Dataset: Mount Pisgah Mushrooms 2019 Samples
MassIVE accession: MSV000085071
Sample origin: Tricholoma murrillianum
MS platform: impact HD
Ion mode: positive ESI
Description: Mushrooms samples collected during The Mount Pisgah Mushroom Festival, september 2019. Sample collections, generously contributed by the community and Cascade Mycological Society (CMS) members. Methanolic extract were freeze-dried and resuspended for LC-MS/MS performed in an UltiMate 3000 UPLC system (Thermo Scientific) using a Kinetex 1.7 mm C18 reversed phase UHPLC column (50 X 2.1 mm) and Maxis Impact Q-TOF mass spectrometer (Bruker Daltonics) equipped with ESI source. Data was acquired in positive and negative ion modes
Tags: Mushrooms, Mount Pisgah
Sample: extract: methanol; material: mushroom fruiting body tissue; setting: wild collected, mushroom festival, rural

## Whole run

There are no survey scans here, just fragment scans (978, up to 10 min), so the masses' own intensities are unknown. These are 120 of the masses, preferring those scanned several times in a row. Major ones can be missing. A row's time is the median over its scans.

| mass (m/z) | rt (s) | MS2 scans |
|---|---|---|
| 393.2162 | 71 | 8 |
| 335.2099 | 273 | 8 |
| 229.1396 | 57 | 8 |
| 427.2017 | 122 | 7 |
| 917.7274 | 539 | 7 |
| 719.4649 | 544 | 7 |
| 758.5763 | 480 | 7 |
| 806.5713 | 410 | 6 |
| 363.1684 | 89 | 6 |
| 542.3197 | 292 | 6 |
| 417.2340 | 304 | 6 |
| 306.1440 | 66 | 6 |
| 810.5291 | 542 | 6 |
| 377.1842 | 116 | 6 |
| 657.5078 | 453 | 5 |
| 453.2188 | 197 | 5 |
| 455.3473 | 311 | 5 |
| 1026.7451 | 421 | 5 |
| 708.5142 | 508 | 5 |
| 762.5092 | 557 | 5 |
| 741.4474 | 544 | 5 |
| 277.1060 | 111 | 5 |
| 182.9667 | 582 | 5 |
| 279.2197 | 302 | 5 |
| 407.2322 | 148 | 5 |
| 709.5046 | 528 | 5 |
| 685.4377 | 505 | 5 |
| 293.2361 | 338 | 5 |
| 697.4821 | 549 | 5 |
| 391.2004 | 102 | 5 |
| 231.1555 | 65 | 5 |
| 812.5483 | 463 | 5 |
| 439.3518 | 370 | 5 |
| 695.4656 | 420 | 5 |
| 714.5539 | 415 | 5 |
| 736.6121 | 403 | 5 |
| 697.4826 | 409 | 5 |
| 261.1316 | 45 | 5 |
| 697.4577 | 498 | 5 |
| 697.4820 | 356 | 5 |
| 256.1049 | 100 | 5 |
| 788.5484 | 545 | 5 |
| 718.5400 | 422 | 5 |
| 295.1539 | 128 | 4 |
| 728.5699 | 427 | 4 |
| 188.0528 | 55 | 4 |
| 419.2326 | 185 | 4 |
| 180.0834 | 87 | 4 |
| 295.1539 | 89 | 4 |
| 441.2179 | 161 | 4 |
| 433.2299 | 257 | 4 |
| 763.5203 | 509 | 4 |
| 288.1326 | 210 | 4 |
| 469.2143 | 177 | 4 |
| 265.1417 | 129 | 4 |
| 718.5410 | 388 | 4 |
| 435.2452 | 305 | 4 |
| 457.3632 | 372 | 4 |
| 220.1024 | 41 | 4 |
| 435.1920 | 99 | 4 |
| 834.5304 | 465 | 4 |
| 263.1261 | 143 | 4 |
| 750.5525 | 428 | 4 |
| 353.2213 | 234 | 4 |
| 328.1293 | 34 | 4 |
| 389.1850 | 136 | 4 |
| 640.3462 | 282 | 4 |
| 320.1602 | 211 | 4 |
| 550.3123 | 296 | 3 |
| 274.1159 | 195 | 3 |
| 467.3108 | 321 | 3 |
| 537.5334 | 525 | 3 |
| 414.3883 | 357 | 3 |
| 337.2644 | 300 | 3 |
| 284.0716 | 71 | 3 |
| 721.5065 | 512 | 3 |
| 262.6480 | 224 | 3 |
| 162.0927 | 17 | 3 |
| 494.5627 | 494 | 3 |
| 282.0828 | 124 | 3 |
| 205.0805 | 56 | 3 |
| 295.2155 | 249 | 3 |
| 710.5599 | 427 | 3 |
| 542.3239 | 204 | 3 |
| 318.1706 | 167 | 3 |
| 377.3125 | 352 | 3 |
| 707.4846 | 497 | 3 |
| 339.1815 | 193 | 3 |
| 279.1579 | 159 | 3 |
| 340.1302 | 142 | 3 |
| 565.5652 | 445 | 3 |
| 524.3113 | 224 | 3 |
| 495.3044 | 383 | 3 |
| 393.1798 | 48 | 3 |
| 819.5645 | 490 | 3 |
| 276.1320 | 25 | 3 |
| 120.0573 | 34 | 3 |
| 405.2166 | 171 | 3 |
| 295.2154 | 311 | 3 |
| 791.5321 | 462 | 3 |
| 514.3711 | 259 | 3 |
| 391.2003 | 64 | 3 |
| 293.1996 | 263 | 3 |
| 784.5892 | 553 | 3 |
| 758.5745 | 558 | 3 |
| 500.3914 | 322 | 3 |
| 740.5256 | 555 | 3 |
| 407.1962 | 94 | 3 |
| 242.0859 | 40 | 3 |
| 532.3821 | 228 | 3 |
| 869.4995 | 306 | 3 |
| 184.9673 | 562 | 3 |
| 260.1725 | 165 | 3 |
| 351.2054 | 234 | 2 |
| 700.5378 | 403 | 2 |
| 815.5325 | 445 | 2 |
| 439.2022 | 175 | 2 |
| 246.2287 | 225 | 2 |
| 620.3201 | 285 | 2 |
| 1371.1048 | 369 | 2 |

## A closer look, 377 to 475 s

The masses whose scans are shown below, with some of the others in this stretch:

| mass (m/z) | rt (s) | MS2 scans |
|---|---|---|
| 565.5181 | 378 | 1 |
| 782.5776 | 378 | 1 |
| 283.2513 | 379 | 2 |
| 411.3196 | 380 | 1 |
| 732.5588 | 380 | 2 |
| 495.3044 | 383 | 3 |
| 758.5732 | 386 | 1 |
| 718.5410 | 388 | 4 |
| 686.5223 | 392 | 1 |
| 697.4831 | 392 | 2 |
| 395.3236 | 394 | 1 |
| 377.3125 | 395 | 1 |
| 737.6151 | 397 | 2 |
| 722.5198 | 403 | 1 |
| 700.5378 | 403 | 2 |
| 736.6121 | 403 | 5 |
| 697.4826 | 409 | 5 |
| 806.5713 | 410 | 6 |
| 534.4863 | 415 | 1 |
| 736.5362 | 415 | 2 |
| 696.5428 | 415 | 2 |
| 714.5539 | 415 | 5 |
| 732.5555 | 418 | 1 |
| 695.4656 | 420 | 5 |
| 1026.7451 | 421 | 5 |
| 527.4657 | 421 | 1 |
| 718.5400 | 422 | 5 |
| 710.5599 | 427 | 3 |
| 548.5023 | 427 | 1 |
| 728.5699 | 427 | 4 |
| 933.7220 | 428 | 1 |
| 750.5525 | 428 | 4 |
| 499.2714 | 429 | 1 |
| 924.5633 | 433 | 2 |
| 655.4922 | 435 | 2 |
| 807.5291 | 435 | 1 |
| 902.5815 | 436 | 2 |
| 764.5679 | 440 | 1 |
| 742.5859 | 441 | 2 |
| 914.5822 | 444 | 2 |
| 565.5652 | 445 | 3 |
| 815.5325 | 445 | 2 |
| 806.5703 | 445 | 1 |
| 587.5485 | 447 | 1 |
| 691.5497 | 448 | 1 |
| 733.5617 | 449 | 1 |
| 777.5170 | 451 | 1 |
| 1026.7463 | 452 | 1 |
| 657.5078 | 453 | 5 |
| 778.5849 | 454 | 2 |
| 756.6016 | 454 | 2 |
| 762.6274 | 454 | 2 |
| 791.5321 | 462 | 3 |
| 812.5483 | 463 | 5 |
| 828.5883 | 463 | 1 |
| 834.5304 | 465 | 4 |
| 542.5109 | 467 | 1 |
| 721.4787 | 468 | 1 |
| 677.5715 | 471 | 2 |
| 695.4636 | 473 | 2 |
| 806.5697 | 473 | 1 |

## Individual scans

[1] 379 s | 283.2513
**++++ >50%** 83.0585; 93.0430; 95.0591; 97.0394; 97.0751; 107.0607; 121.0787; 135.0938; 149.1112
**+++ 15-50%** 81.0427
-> Formula: undetermined. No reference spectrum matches.

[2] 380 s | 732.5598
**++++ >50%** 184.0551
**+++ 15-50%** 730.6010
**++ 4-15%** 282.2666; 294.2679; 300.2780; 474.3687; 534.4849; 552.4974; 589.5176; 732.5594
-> Tentative composition C40H78NO10+. This scan alone may not settle the call. Some main peaks are unassigned, so the spectrum may be mixed.

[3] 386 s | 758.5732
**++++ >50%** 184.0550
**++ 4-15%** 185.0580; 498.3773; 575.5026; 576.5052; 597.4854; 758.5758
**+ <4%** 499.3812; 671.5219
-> Tentative composition C42H81NO8P+. This scan alone may not settle the call. Some main peaks are unassigned, so the spectrum may be mixed.

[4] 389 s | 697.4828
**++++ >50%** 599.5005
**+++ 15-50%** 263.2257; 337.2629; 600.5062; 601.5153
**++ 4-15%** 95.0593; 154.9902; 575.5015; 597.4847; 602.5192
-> Likely formula C39H69O8P ([M+H]+, ion C39H70O8P+).

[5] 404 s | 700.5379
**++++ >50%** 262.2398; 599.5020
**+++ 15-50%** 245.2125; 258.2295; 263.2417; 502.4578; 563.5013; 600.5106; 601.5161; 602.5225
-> Formula: undetermined. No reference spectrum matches.

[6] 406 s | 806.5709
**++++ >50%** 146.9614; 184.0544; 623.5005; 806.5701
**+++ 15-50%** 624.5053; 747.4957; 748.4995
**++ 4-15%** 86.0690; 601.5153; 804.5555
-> Tentative composition C46H81NO8P+.

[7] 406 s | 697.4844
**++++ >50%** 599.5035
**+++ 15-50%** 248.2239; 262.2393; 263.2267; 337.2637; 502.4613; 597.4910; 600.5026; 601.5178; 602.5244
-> Likely formula C39H69O8P ([M+H]+, ion C39H70O8P+). Confidence 0.90. Likely class: Glycerophospholipids.
Fragment ions: 602.5244 C39H70O4+•; 601.5178 C39H69O4+ (loss of HO4P); 599.5035 C39H67O4+ (loss of H3PO4); 597.4910 C39H65O4+

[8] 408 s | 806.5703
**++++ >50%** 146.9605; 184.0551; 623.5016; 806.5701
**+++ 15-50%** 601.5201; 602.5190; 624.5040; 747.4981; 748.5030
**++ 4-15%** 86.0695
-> Tentative composition C46H81NO8P+. Confidence 0.67.
Fragment ions: 806.5701 C46H81NO8P+ precursor; 747.4981 C43H72O8P+ (loss of C3H9N); 601.5201 C39H69O4+

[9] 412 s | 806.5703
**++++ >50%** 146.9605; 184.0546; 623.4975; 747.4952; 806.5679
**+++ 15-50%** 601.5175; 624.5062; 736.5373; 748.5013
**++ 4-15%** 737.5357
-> Tentative composition C46H81NO8P+. Confidence 0.67.
Fragment ions: 806.5679 C46H81NO8P+ precursor; 747.4952 C43H72O8P+ (loss of C3H9N); 736.5373 C43H77O7P+•; 601.5175 C39H69O4+

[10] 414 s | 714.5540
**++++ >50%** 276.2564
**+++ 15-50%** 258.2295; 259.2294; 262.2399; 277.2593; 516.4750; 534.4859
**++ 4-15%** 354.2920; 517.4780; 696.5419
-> Tentative composition C40H76NO9+.

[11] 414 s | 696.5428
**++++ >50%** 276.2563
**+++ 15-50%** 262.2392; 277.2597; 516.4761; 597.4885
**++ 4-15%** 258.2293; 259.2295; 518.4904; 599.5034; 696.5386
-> Tentative composition C40H74NO8+. This ion alone may not settle the call.

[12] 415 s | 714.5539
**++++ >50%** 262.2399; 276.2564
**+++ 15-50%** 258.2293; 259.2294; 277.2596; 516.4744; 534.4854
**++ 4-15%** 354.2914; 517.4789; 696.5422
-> Tentative composition C40H76NO9+.

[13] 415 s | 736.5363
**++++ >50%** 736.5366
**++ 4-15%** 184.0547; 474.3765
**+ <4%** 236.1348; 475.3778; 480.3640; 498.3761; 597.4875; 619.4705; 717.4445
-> A weak lead: HexCer 34:2;O3, C40H75NO9, [M+Na]+. This ion alone may not settle the call. Confidence 0.70.
Fragment ions: 736.5366 C40H75NNaO9+ precursor; 498.3761 C26H53NNaO6+; 480.3640 C26H51NNaO5+; 474.3765 C26H52NO6+

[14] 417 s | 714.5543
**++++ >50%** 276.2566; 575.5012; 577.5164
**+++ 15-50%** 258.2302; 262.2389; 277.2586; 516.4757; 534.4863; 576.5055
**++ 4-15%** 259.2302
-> Comes out with scan 13, and the two masses fit one molecule, C40H75NO9, as [M+Na]+ there and [M+H]+ here. A weak lead: HexCer 34:2;O3, C40H75NO9, [M+H]+. This scan alone may not settle the call. Confidence 0.70.
Fragment ions: 577.5164 C37H69O4+; 575.5012 C37H67O4+; 534.4863 C34H64NO3+; 516.4757 C34H62NO2+; 262.2389 C14H32NO3+; 259.2302 C18H29N+•

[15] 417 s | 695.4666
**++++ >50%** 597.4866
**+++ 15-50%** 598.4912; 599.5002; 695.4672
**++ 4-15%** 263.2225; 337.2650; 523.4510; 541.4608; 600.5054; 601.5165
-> Tentative composition C39H68O8P+. Confidence 0.60.
Fragment ions: 695.4672 C39H68O8P+ precursor; 599.5002 C39H67O4+ (loss of HO4P); 597.4866 C39H65O4+ (loss of H3PO4); 541.4608 C36H61O3+; 263.2225 C14H31O4+

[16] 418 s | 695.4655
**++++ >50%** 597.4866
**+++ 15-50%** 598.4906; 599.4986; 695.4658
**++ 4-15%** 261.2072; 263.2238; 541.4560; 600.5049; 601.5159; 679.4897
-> Likely the lipid PA 34:2 (C37H69O8P, [M+Na]+). This scan alone may not settle the call. Confidence 0.81.
Fragment ions: 695.4658 C37H69NaO8P+ precursor; 599.4986 C37H68NaO4+ (loss of HO4P); 597.4866 C37H66NaO4+ (loss of H3PO4); 261.2072 C14H29O4+

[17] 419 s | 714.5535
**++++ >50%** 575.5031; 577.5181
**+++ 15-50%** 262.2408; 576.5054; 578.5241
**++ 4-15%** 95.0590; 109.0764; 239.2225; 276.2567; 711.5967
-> Appears at about the same time as scan 13, and together they fit one molecule, C40H75NO9, as [M+Na]+ there and [M+H]+ here. That would make the ion C40H76NO9+.
Fragment ions: 577.5181 C37H69O4+; 575.5031 C37H67O4+

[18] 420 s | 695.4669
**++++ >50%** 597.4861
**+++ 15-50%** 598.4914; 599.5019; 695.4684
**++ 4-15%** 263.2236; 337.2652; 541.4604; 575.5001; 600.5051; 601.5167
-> Tentative composition C39H68O8P+. Confidence 0.60.
Fragment ions: 695.4684 C39H68O8P+ precursor; 599.5019 C39H67O4+ (loss of HO4P); 597.4861 C39H65O4+ (loss of H3PO4); 541.4604 C36H61O3+

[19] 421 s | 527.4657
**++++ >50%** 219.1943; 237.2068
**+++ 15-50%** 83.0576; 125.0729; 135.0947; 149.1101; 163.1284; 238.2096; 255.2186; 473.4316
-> Losses from the precursor: 3 H2O to 473.4316. Formula: undetermined. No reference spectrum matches.

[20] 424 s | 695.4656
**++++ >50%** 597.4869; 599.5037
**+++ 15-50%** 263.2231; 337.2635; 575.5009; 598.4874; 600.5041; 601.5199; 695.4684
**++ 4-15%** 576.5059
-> Likely the lipid PA 34:2 (C37H69O8P, [M+Na]+). This scan alone may not settle the call. Confidence 0.83.
Fragment ions: 695.4684 C37H69NaO8P+ precursor; 599.5037 C37H68NaO4+ (loss of HO4P); 597.4869 C37H66NaO4+ (loss of H3PO4); 575.5009 C35H68NaO4+; 263.2231 C14H31O4+

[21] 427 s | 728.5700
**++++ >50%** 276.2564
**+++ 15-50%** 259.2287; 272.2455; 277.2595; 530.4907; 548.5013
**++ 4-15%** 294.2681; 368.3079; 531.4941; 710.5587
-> Tentative composition C41H78NO9+. This scan alone may not settle the call. Some main peaks are unassigned, so the spectrum may be mixed.

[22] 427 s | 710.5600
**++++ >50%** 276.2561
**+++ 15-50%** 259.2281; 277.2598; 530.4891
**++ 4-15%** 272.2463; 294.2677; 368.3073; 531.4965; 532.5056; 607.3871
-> Tentative composition C41H76NO8+. This scan alone may not settle the call. Some main peaks are unassigned, so the spectrum may be mixed.

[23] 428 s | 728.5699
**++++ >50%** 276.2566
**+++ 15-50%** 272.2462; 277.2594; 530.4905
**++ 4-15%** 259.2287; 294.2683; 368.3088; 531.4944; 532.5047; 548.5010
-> Tentative composition C41H78NO9+. This scan alone may not settle the call. Some main peaks are unassigned, so the spectrum may be mixed.

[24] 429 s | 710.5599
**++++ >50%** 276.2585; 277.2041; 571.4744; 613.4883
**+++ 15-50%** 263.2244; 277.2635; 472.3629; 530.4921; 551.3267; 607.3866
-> Tentative composition C41H76NO8+. This scan alone may not settle the call.

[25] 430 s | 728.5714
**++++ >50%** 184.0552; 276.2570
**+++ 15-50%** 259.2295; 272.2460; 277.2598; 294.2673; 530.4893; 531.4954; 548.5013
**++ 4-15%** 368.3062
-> Tentative composition C41H78NO9+. This scan alone may not settle the call. Some main peaks are unassigned, so the spectrum may be mixed.

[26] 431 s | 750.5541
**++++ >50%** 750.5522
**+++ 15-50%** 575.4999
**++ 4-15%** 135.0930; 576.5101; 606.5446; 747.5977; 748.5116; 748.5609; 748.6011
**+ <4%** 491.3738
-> Likely formula C41H77NO9 ([M+Na]+, ion C41H77NNaO9+). This scan alone may not settle the call. Confidence 0.80.
Fragment ions: 750.5522 C41H77NNaO9+ precursor; 575.4999 C35H68NaO4+; 491.3738 C30H51O5+

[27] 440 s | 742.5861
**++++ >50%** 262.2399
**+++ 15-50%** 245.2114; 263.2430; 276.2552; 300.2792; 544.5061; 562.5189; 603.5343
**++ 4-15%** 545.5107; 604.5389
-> Tentative composition C42H80NO9+.

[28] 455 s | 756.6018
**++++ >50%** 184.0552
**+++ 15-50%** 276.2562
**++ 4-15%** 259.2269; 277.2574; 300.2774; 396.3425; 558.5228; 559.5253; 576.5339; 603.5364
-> Tentative composition C43H82NO9+. This scan alone may not settle the call. Some main peaks are unassigned, so the spectrum may be mixed.

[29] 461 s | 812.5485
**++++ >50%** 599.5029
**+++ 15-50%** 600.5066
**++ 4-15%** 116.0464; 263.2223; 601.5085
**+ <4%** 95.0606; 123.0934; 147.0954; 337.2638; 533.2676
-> Tentative composition C44H79NO10P+. Confidence 0.89.
Fragment ions: 599.5029 C39H67O4+; 263.2223 C14H31O4+

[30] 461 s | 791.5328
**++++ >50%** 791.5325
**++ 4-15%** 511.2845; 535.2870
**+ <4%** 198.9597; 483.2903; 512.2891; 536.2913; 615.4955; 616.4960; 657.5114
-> Tentative composition C45H75O11+. This ion alone may not settle the call.

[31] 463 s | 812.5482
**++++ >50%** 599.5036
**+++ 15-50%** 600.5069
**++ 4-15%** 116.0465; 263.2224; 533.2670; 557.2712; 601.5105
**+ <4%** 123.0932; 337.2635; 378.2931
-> Tentative composition C44H79NO10P+. Confidence 0.89.
Fragment ions: 599.5036 C39H67O4+; 263.2224 C14H31O4+

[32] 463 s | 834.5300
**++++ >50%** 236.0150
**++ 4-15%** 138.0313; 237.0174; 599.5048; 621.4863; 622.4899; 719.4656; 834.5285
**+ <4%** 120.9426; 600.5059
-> Tentative composition C44H78NNaO10P+. This ion alone may not settle the call.

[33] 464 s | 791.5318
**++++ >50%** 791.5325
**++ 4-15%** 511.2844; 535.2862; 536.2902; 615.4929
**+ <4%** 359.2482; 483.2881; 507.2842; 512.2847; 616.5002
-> Tentative composition C45H75O11+. This ion alone may not settle the call.

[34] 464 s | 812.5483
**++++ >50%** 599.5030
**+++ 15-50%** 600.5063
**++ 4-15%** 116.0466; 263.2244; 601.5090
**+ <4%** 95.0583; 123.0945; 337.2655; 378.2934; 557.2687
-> Tentative composition C44H79NO10P+. Confidence 0.89.
Fragment ions: 599.5030 C39H67O4+

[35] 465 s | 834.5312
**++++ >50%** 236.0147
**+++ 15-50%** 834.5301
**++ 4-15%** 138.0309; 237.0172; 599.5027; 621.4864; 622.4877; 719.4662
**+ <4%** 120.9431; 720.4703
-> Tentative composition C44H78NNaO10P+. This ion alone may not settle the call.

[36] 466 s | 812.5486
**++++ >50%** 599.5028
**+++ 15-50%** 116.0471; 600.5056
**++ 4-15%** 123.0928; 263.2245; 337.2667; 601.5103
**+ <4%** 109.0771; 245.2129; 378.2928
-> Tentative composition C44H79NO10P+. Confidence 0.89.
Fragment ions: 599.5028 C39H67O4+

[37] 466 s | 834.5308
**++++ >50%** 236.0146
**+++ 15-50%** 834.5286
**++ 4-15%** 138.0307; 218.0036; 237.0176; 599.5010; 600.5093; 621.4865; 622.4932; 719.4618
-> Tentative composition C44H78NNaO10P+. This ion alone may not settle the call.

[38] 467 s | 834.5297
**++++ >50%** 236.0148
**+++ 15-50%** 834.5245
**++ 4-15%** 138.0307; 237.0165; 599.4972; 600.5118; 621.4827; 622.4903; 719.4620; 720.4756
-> Tentative composition C44H78NNaO10P+. This ion alone may not settle the call.

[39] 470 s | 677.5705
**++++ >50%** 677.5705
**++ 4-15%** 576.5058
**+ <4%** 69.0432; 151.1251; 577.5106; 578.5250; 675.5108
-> Reads as inorganic or metal-containing ion. Confidence 0.65.

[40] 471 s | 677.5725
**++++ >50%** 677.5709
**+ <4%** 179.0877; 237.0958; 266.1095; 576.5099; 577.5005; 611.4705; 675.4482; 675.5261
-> Tentative composition C42H77O6+.

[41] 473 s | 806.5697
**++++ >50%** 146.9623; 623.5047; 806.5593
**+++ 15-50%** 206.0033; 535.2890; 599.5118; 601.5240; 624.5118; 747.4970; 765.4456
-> A weak lead: PC 38:6, C46H80NO8P, [M+H]+. Confidence 0.63.
Fragment ions: 747.4970 C43H72O8P+ (loss of C3H9N); 623.5047 C41H67O4+; 601.5240 C42H67NO+•

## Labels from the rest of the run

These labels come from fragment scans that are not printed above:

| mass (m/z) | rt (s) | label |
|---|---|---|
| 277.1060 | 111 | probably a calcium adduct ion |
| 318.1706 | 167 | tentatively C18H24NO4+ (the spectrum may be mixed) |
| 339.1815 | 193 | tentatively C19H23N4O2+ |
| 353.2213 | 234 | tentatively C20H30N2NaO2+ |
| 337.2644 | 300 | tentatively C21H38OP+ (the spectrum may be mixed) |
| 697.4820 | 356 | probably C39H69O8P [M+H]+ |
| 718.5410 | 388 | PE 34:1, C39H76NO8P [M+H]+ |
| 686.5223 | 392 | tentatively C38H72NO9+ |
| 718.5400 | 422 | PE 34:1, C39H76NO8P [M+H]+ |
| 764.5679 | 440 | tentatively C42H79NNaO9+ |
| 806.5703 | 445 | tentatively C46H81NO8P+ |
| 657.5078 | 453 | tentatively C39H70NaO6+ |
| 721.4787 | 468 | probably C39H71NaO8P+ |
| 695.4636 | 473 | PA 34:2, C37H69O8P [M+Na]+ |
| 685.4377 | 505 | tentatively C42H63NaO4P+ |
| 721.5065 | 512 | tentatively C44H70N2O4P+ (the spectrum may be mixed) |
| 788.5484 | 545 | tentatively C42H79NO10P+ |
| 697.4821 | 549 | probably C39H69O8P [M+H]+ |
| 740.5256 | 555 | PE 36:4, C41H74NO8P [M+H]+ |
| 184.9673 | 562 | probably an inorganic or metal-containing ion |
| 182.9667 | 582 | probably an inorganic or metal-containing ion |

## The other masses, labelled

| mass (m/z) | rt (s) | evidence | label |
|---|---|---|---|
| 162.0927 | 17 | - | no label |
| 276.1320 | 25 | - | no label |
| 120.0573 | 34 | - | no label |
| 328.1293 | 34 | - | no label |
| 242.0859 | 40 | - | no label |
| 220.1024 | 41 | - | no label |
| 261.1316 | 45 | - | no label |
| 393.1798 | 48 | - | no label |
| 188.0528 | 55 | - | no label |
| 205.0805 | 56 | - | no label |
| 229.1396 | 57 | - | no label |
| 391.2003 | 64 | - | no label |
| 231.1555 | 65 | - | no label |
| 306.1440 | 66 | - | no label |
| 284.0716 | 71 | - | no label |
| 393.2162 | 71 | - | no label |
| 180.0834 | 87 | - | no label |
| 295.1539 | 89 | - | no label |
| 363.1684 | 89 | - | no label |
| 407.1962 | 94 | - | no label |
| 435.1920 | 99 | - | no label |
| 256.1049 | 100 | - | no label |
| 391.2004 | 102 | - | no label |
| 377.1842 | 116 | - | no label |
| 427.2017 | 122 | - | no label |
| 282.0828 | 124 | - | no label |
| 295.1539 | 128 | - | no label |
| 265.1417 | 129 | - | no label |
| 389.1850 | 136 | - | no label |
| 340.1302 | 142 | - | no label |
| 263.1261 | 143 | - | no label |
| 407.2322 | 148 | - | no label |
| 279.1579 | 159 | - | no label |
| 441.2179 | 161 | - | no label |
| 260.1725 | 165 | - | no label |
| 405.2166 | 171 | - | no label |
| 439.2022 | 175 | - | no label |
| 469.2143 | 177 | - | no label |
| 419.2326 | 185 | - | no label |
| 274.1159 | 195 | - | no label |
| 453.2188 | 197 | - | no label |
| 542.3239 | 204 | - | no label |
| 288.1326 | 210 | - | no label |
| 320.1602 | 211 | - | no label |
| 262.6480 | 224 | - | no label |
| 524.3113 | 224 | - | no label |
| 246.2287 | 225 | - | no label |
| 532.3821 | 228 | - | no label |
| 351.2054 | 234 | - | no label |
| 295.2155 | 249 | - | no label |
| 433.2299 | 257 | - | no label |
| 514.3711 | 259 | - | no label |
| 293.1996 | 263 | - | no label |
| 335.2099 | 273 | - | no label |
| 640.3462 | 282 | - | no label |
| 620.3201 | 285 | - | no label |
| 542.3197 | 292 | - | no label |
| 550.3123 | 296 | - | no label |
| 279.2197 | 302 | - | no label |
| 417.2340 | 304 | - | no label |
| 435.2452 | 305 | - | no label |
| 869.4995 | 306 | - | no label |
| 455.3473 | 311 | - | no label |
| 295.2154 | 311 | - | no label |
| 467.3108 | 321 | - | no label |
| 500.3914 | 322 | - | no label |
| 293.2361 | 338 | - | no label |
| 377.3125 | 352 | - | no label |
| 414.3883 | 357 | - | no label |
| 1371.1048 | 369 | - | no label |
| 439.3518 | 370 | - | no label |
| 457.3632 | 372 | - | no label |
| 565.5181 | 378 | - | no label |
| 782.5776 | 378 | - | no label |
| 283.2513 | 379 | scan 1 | no label |
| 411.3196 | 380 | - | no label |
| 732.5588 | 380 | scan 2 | tentatively C40H78NO10+ (the spectrum may be mixed) |
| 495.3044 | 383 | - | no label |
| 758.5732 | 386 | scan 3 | tentatively C42H81NO8P+ (the spectrum may be mixed) |
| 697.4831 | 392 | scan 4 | probably C39H69O8P [M+H]+ |
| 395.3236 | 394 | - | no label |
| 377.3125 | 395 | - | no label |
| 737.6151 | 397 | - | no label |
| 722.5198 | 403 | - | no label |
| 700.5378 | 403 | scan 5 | no label |
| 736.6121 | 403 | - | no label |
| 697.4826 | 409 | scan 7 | probably C39H69O8P [M+H]+ |
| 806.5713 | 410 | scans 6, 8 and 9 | tentatively C46H81NO8P+ |
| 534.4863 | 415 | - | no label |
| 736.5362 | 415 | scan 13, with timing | probably [M+Na]+ of the molecule that gives 714.5539 (tentatively HexCer 34:2;O3) |
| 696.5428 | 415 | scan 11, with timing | probably [M+H-H2O]+ of the molecule that gives 714.5539 (tentatively HexCer 34:2;O3) |
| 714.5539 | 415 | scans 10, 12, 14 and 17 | tentatively HexCer 34:2;O3, C40H75NO9 [M+H]+ |
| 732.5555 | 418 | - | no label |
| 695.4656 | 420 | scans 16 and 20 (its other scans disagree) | likely PA 34:2, C37H69O8P [M+Na]+ |
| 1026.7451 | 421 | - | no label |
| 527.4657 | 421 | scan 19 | no label |
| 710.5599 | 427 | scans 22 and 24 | tentatively C41H76NO8+ (the spectrum may be mixed) |
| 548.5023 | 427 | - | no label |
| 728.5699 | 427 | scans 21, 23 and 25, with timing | probably [M+H]+ of the molecule that gives 750.5525 (C41H77NO9) |
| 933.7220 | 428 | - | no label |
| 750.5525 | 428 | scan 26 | probably C41H77NO9 [M+Na]+ |
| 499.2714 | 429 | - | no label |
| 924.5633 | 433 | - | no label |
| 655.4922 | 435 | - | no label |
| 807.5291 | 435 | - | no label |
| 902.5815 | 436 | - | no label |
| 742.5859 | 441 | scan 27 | tentatively C42H80NO9+ |
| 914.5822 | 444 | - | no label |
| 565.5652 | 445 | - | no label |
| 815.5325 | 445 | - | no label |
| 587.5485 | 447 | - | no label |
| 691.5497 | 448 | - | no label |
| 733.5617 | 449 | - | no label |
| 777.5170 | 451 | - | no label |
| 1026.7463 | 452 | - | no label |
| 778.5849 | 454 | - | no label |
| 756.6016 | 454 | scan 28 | tentatively C43H82NO9+ (the spectrum may be mixed) |
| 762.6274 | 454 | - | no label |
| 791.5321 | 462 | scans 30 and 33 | tentatively C45H75O11+ |
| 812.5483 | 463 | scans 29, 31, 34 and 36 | tentatively C44H79NO10P+ |
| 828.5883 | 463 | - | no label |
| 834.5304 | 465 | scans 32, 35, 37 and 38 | tentatively C44H78NNaO10P+ |
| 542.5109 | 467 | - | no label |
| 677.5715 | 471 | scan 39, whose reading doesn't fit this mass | no label |
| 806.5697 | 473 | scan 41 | tentatively PC 38:6, C46H80NO8P [M+H]+ |
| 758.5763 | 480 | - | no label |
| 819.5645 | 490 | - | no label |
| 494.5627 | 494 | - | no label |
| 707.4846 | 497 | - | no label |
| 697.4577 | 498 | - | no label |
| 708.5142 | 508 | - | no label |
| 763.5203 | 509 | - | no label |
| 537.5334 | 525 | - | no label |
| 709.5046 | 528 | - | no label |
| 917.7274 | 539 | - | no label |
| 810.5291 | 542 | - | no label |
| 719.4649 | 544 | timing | probably [M+Na]+ of the molecule that gives 697.4821 (C39H69O8P) |
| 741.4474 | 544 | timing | probably [M+2Na-H]+ of the molecule that gives 697.4821 (C39H69O8P) |
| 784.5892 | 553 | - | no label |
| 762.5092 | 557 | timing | probably [M+Na]+ of the molecule that gives 740.5256 (PE 36:4) |
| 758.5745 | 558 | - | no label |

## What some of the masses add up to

- At 415 s, 3 masses probably come from one molecule, tentatively HexCer 34:2;O3 (C40H75NO9): 714.5539 [M+H]+, 736.5362 [M+Na]+ and 696.5428 [M+H-H2O]+.
- At 428 s, 2 masses probably come from one molecule, C41H77NO9: 750.5525 [M+Na]+ and 728.5699 [M+H]+.
- At 549 s, 3 masses probably come from one molecule, C39H69O8P: 697.4821 [M+H]+, 719.4649 [M+Na]+ and 741.4474 [M+2Na-H]+.
- At 555 s, 2 masses probably come from one molecule, PE 36:4 (C41H74NO8P): 740.5256 [M+H]+ and 762.5092 [M+Na]+.